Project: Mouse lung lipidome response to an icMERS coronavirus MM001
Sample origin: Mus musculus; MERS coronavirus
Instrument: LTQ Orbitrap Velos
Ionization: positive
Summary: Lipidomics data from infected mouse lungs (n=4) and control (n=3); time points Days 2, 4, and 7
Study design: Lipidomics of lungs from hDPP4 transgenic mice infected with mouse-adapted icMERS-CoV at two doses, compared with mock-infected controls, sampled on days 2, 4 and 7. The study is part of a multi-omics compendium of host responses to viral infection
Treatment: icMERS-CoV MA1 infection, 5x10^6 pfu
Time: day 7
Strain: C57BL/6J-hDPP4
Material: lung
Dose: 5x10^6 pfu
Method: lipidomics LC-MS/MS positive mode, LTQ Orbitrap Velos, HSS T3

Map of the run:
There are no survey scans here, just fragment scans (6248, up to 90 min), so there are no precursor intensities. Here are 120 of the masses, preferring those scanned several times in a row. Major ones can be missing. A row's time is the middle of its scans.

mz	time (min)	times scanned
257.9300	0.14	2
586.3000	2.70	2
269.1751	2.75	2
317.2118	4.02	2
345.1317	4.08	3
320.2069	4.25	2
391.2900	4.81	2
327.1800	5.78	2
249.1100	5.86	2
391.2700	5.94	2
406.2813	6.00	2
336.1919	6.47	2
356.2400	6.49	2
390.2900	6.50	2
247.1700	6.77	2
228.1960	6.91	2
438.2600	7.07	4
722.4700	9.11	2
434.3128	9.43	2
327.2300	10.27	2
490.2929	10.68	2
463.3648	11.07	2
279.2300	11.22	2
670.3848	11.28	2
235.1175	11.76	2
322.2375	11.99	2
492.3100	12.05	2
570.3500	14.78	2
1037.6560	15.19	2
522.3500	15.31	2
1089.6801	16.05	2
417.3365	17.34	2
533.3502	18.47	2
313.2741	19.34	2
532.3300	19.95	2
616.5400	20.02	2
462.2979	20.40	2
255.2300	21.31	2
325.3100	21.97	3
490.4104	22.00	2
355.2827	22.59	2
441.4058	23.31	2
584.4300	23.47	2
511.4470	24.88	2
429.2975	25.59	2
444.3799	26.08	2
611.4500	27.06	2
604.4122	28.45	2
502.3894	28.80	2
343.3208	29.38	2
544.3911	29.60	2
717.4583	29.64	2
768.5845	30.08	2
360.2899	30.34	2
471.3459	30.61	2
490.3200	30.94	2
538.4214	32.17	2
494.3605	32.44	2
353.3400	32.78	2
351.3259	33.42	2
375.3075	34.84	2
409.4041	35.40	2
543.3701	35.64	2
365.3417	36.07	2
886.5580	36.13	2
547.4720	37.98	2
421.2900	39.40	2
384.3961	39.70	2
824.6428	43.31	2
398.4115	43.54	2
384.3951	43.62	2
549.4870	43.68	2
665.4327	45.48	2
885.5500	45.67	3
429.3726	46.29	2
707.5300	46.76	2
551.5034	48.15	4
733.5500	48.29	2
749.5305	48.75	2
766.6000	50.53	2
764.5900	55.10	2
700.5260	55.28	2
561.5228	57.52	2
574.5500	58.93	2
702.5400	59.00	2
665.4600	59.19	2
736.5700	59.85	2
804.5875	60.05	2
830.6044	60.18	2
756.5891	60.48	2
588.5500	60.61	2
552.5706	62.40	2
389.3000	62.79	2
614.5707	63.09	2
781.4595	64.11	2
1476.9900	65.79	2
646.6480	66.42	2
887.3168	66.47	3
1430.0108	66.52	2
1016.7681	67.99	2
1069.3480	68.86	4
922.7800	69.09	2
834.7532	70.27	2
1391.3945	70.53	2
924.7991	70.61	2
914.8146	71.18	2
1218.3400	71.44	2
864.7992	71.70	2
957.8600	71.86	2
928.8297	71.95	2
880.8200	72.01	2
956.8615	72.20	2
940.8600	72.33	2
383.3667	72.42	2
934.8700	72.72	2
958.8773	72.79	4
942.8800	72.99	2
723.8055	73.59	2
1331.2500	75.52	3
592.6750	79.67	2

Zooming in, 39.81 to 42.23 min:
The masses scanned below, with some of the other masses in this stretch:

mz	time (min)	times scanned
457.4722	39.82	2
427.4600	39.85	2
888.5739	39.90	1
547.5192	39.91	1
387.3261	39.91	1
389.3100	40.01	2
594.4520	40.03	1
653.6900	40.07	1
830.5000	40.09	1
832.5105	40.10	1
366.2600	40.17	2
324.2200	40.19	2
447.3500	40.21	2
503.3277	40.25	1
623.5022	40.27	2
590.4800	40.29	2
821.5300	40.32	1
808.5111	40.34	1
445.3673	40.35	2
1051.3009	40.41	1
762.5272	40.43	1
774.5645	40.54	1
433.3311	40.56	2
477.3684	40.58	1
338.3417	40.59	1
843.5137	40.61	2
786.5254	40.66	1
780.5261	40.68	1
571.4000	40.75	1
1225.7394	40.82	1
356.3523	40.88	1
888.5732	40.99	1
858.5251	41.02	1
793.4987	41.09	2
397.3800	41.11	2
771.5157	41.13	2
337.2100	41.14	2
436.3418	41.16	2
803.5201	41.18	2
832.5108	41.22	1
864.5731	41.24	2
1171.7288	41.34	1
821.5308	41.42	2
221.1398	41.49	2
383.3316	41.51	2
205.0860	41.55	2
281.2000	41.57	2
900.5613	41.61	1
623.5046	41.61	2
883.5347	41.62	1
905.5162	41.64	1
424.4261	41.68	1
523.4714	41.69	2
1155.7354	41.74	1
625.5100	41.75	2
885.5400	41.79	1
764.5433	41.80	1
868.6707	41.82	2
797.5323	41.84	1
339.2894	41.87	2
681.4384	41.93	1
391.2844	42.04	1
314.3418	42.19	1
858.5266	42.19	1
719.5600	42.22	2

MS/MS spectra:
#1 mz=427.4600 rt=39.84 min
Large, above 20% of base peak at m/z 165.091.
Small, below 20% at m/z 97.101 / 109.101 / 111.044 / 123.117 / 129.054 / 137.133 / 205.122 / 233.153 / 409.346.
Fragments with one fitting formula: 137.133 C10H17+, 123.117 C9H15+, 109.101 C8H13+, 97.101 C7H13+. Formula: undetermined. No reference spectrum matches.

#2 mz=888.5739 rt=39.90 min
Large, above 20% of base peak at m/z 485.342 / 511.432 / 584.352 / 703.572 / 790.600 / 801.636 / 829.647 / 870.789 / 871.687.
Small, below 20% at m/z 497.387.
PS 44:8, C50H82NO10P, [M+H]+; phosphatidylserine by its class-specific fragments.
Peaks:
790.600 = C50H80NO6+ (H3PO4 lost)

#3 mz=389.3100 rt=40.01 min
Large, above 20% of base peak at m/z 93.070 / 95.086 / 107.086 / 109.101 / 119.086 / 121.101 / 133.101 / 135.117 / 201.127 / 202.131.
Fragments with one fitting formula: 135.117 C10H15+, 133.101 C10H13+, 121.101 C9H13+, 119.086 C9H11+, 109.101 C8H13+, 107.086 C8H11+, 95.086 C7H11+, 93.070 C7H9+. Formula: undetermined. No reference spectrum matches.

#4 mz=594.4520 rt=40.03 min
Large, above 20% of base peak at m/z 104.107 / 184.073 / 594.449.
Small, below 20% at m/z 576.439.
Level 3: LPC 23:0 | C31H64NO7P | [M+H]+.
Peaks:
594.449 = precursor
576.439 = C31H63NO6P+ (H2O lost)
184.073 = C5H15NO4P+
104.107 = C5H14NO+

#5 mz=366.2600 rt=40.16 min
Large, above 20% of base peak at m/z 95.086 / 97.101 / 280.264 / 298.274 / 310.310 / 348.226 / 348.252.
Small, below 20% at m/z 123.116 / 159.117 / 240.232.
Precursor loses H2O to 348.252. Fragments with one fitting formula: 159.117 C12H15+, 123.116 C9H15+, 97.101 C7H13+, 95.086 C7H11+. Formula: undetermined. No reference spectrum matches.

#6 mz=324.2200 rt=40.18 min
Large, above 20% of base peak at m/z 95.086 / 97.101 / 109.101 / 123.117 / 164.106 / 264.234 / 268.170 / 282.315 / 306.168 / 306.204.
Fragments with one fitting formula: 123.117 C9H15+, 109.101 C8H13+, 97.101 C7H13+, 95.086 C7H11+. Formula: undetermined. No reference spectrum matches.

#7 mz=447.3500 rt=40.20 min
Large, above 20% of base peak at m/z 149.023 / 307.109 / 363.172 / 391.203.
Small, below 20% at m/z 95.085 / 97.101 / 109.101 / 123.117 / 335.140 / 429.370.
Fragments with one fitting formula: 123.117 C9H15+, 109.101 C8H13+, 97.101 C7H13+, 95.085 C7H11+. Formula: undetermined. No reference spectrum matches.

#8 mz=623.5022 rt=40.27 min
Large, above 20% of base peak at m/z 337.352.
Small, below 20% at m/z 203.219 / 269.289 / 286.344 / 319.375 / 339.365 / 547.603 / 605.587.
Ion formula C41H67O4+; adduct and structure open. A better scan would help confirm this. Some main peaks are unassigned, so the spectrum may be mixed.

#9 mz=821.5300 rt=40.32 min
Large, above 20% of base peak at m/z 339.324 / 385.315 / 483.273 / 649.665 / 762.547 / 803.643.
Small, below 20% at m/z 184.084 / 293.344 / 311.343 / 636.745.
Tentative composition C46H78O10P+. A better scan would help confirm this. Some main peaks are unassigned, so the spectrum may be mixed.

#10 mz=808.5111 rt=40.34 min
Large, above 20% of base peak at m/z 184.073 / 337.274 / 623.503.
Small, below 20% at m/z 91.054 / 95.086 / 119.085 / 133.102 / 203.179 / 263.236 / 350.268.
PS 38:6, C44H74NO10P, [M+H]+; phosphatidylserine by its class-specific fragments. Sum composition; the individual chains are not resolved.
Peaks:
350.268 = C21H36NO3+
337.274 = C21H37O3+
263.236 = C18H31O+
203.179 = C15H23+
133.102 = C10H13+
119.085 = C9H11+
95.086 = C7H11+
91.054 = C7H7+

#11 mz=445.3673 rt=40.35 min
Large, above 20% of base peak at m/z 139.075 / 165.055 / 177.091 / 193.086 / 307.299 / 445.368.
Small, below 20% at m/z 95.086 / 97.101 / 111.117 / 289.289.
Ion formula C29H49O3+; adduct and structure open.
Peaks:
445.368 = precursor
307.299 = C21H39O+ (C8H10O2 lost)
289.289 = C21H37+ (C8H12O3 lost)
193.086 = C11H13O3+
177.091 = C11H13O2+
165.055 = C9H9O3+
139.075 = C8H11O2+
111.117 = C8H15+
97.101 = C7H13+
95.086 = C7H11+

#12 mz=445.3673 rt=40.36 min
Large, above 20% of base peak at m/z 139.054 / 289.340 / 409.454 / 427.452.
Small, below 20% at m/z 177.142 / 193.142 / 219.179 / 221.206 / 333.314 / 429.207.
Tentative composition C29H49O3+. A better scan would help confirm this. Some main peaks are unassigned, so the spectrum may be mixed.

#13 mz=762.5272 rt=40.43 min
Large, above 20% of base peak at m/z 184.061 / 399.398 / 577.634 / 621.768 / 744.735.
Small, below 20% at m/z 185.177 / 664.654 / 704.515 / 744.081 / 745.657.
Tentative composition C40H77NO10P+.
Peaks:
399.398 = C29H51+
184.061 = C8H10NO4+

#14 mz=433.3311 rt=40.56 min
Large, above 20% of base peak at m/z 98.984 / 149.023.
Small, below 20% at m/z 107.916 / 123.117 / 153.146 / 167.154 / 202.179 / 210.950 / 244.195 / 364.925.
Tentative composition C27H45O4+.
Peaks:
149.023 = C8H5O3+
123.117 = C9H15+
Candidates for C27H44O4 [M+H]+, with the chance of each:
2-O-decyl 1-O-nonyl benzene-1,2-dicarboxylate, CCCCCCCCCCOC(=O)c1ccccc1C(=O)OCCCCCCCCC 16%
none of these 84%

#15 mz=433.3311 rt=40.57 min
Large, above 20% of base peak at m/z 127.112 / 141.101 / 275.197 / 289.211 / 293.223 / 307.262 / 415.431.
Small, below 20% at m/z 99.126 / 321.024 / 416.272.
Tentative composition C27H45O4+. Some main peaks are unassigned, so the spectrum may be mixed.

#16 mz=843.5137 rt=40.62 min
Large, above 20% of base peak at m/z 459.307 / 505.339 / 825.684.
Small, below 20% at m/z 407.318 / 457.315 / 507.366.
Tentative composition C46H77NaO10P+. A better scan would help confirm this.

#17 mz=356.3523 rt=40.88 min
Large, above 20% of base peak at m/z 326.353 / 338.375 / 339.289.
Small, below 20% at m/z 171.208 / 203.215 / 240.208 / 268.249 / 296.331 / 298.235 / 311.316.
Ion formula C22H46NO2+; adduct and structure open.

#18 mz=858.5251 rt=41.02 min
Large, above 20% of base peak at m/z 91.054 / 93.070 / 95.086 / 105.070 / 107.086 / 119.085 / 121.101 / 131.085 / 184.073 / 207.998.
Ion C48H77NO10P+, likely [M+H]+ of C48H76NO10P; structure open.
Peaks:
184.073 = C5H15NO4P+
131.085 = C10H11+
121.101 = C9H13+
119.085 = C9H11+
107.086 = C8H11+
105.070 = C8H9+
95.086 = C7H11+
93.070 = C7H9+
91.054 = C7H7+

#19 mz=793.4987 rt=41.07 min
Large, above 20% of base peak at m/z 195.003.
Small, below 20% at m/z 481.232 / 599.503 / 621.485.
Ion C42H75NaO10P+, likely [M+Na]+ of C42H75O10P; structure open. Likely class: Glycerophospholipids.
Peaks:
195.003 = C3H9NaO6P+

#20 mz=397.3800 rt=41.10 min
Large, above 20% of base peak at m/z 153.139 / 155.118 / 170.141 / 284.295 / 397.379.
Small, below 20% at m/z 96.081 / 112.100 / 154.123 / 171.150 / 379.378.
Fragments with one fitting formula: 153.139 C9H17N2+, 96.081 C6H10N+. Ranked ion formulas (unconfirmed): C24H49N2O2+ 0.19. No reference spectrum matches.

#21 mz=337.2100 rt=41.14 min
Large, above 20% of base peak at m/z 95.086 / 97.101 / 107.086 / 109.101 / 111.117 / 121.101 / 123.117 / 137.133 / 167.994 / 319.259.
Ion formula C18H29N2O4+; adduct and structure open.
Peaks:
137.133 = C10H17+
123.117 = C9H15+
121.101 = C9H13+
111.117 = C8H15+
109.101 = C8H13+
107.086 = C8H11+
97.101 = C7H13+
95.086 = C7H11+

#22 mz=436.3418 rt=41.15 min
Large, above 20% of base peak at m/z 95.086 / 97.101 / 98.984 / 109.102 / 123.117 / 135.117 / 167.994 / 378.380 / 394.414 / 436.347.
Fragments with one fitting formula: 135.117 C10H15+, 123.117 C9H15+, 109.102 C8H13+, 97.101 C7H13+, 95.086 C7H11+. Formula: undetermined. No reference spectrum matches.

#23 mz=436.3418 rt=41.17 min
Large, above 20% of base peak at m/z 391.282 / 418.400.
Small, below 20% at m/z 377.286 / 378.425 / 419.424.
Ranked ion formulas (unconfirmed): C26H46NO4+ 0.10. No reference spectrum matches.

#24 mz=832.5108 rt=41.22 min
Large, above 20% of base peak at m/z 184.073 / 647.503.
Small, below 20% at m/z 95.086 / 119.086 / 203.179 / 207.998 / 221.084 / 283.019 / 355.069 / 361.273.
Lipid PS 40:8 (C46H74NO10P, [M+H]+); chains and positions are not fixed.
Peaks:
361.273 = C23H37O3+
203.179 = C15H23+
184.073 = C5H15NO4P+
119.086 = C9H11+
95.086 = C7H11+

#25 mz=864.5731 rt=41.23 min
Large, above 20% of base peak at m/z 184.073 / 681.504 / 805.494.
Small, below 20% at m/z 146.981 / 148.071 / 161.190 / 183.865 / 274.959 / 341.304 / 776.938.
Tentative composition C48H83NO10P+.
Peaks:
184.073 = C5H15NO4P+

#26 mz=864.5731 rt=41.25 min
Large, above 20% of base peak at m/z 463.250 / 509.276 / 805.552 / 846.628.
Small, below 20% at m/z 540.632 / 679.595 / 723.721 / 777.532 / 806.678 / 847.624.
Tentative composition C48H83NO10P+.

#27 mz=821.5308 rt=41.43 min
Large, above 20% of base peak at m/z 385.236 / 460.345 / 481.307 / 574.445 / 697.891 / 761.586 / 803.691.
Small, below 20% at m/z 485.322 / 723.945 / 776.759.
Tentative composition C46H78O10P+. A better scan would help confirm this. Some main peaks are unassigned, so the spectrum may be mixed.

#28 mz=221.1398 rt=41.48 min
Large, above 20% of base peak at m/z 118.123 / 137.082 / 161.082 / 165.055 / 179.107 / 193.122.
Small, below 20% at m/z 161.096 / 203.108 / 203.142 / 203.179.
Fragments with one fitting formula: 118.123 C6H16NO+. Formula: undetermined. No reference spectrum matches.

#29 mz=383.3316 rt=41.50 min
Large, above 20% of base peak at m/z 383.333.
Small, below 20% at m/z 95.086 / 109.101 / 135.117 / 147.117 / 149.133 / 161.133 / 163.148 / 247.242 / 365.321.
Tentative composition C27H43O+.
Peaks:
383.333 = precursor
365.321 = C27H41+ (H2O lost)
247.242 = C18H31+ (C9H12O lost)
163.148 = C12H19+
161.133 = C12H17+
149.133 = C11H17+
147.117 = C11H15+
135.117 = C10H15+
109.101 = C8H13+
95.086 = C7H11+

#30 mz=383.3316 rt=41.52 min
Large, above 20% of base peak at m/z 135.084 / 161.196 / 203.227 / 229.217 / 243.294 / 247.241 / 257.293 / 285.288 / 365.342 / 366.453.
Tentative composition C27H43O+. A better scan would help confirm this.

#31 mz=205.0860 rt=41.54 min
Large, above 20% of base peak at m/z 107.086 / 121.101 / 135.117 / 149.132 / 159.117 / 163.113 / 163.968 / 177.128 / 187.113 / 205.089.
Tentative composition C12H13O3+.

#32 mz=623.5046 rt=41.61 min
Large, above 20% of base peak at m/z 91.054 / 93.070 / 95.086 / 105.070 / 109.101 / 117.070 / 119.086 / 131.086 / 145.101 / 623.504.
Ion formula C41H67O4+; adduct and structure open. Likely class: Glycerolipids.
Peaks:
623.504 = precursor
145.101 = C11H13+
131.086 = C10H11+
119.086 = C9H11+
117.070 = C9H9+
109.101 = C8H13+
105.070 = C8H9+
95.086 = C7H11+
93.070 = C7H9+
91.054 = C7H7+

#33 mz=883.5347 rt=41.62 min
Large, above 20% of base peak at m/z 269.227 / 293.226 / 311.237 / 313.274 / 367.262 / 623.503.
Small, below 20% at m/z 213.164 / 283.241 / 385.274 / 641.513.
Lipid PI 38:6 (C47H79O13P, [M+H]+); chains and positions are not fixed.
Peaks:
313.274 = C19H37O3+
283.241 = C21H31+
269.227 = C20H29+
213.164 = C16H21+

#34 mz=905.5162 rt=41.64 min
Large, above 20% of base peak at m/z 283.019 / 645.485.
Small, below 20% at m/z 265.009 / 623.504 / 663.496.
Elutes with scan 33, and together they fit one molecule, C47H79O13P, as [M+H]+ there and [M+Na]+ here. Lipid PI 38:6 (C47H79O13P, [M+Na]+); chains and positions are not fixed.
Peaks:
283.019 = C6H13NaO9P+
265.009 = C6H11NaO8P+

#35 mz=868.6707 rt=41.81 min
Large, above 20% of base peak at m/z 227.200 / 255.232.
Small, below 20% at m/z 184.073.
Ion C46H94NO13+, likely [M+NH4]+ of C46H90O13; structure open. Likely class: Glycerolipids.
Peaks:
255.232 = C16H31O2+
227.200 = C14H27O2+
Candidates for C46H90O13 [M+NH4]+, with the chance of each:
CCCCCCCCCCCCCC(=O)OCCOCCOCCOCCOCCOCCOCCOCCOCCOCCOC(=O)CCCCCCCCCCC (in silico) 22%
none of these 78%

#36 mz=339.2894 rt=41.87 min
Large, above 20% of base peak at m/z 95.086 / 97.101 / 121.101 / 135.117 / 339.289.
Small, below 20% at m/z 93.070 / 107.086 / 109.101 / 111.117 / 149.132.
Ion formula C21H39O3+; adduct and structure open.
Peaks:
339.289 = precursor
149.132 = C11H17+ (C10H22O3 lost)
135.117 = C10H15+
121.101 = C9H13+
111.117 = C8H15+
109.101 = C8H13+
107.086 = C8H11+
97.101 = C7H13+
95.086 = C7H11+
93.070 = C7H9+

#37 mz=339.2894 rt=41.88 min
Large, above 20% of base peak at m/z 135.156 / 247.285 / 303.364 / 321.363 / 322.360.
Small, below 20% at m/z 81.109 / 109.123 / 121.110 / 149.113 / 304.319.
Ion formula C21H39O3+; adduct and structure open. A better scan would help confirm this. Some main peaks are unassigned, so the spectrum may be mixed.

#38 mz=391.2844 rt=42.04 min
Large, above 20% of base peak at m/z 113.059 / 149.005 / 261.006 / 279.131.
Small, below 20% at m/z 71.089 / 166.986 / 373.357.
Tentative composition C24H39O4+. Some main peaks are unassigned, so the spectrum may be mixed.

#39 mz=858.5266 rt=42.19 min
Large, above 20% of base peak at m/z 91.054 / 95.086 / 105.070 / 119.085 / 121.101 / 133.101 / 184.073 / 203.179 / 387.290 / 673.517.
phosphatidylserine; PS 42:9; C48H76NO10P; [M+H]+.
Peaks:
387.290 = C25H39O3+
203.179 = C15H23+
133.101 = C10H13+
121.101 = C9H13+
119.085 = C9H11+
105.070 = C8H9+
95.086 = C7H11+
91.054 = C7H7+

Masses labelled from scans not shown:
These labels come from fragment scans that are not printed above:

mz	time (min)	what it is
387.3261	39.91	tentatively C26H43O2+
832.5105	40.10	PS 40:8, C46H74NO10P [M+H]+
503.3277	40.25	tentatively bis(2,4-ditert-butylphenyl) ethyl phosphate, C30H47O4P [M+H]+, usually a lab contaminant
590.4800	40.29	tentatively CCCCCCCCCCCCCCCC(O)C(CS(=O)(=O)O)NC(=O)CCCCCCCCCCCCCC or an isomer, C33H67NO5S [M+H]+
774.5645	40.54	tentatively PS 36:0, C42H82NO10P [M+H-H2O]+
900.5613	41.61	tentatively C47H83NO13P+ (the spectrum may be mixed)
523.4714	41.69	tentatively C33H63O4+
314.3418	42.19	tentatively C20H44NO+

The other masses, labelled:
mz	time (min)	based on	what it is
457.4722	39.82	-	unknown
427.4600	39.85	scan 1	unknown
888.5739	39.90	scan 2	PS 44:8, C50H82NO10P [M+H]+
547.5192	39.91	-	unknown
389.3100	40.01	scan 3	unknown
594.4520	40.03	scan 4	LPC 23:0, C31H64NO7P [M+H]+
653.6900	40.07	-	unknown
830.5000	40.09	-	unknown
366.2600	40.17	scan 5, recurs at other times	unknown (perhaps background, or a peak's tail)
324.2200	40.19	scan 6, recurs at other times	unknown (perhaps background, or a peak's tail)
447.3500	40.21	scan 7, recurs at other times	unknown (perhaps background, or a peak's tail)
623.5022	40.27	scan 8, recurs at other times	probably C41H67O4+ (the spectrum may be mixed) (perhaps background, or a peak's tail)
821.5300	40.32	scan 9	tentatively C46H78O10P+ (the spectrum may be mixed)
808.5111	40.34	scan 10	PS 38:6, C44H74NO10P [M+H]+
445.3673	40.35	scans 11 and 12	C29H49O3+
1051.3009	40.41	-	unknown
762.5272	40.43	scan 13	tentatively C40H77NO10P+
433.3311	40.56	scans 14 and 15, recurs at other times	tentatively C27H45O4+ (perhaps background, or a peak's tail)
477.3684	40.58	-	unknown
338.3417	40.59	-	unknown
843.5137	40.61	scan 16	tentatively C46H77NaO10P+
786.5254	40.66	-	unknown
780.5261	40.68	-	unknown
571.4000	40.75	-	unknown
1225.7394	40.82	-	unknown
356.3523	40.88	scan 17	probably C22H46NO2+
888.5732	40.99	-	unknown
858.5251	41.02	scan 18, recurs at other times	probably C48H76NO10P [M+H]+ (perhaps background, or a peak's tail)
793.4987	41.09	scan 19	probably C42H75O10P [M+Na]+
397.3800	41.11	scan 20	unknown
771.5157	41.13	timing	probably [M+H]+ of the molecule that gives 793.4987 (C42H75O10P)
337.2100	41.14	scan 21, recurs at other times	C18H29N2O4+ (perhaps background, or a peak's tail)
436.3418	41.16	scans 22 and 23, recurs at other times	unknown (perhaps background, or a peak's tail)
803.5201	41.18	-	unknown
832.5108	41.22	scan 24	PS 40:8, C46H74NO10P [M+H]+
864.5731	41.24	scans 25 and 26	tentatively C48H83NO10P+
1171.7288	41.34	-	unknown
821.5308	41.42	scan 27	tentatively C46H78O10P+ (the spectrum may be mixed)
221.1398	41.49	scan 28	unknown
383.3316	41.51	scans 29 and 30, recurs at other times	tentatively C27H43O+ (perhaps background, or a peak's tail)
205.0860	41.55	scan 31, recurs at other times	tentatively C12H13O3+ (perhaps background, or a peak's tail)
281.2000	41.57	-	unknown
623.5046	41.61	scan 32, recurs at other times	C41H67O4+ (perhaps background, or a peak's tail)
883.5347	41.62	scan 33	PI 38:6, C47H79O13P [M+H]+
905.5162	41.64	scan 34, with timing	probably [M+Na]+ of the molecule that gives 883.5347 (PI 38:6)
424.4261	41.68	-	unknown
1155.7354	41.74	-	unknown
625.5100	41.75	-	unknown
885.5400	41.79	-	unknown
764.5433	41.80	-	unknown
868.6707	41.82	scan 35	probably C46H90O13 [M+NH4]+
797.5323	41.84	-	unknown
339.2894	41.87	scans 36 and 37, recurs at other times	C21H39O3+ (perhaps background, or a peak's tail)
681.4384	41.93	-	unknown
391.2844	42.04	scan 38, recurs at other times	tentatively C24H39O4+ (the spectrum may be mixed) (perhaps background, or a peak's tail)
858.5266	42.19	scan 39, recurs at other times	PS 42:9, C48H76NO10P [M+H]+ (perhaps background, or a peak's tail)
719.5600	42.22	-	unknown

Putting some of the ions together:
- At 41.09 min, 2 masses probably come from one molecule, C42H75O10P: 793.4987 [M+Na]+ and 771.5157 [M+H]+.
- At 41.62 min, 2 masses probably come from one molecule, PI 38:6 (C47H79O13P): 883.5347 [M+H]+ and 905.5162 [M+Na]+.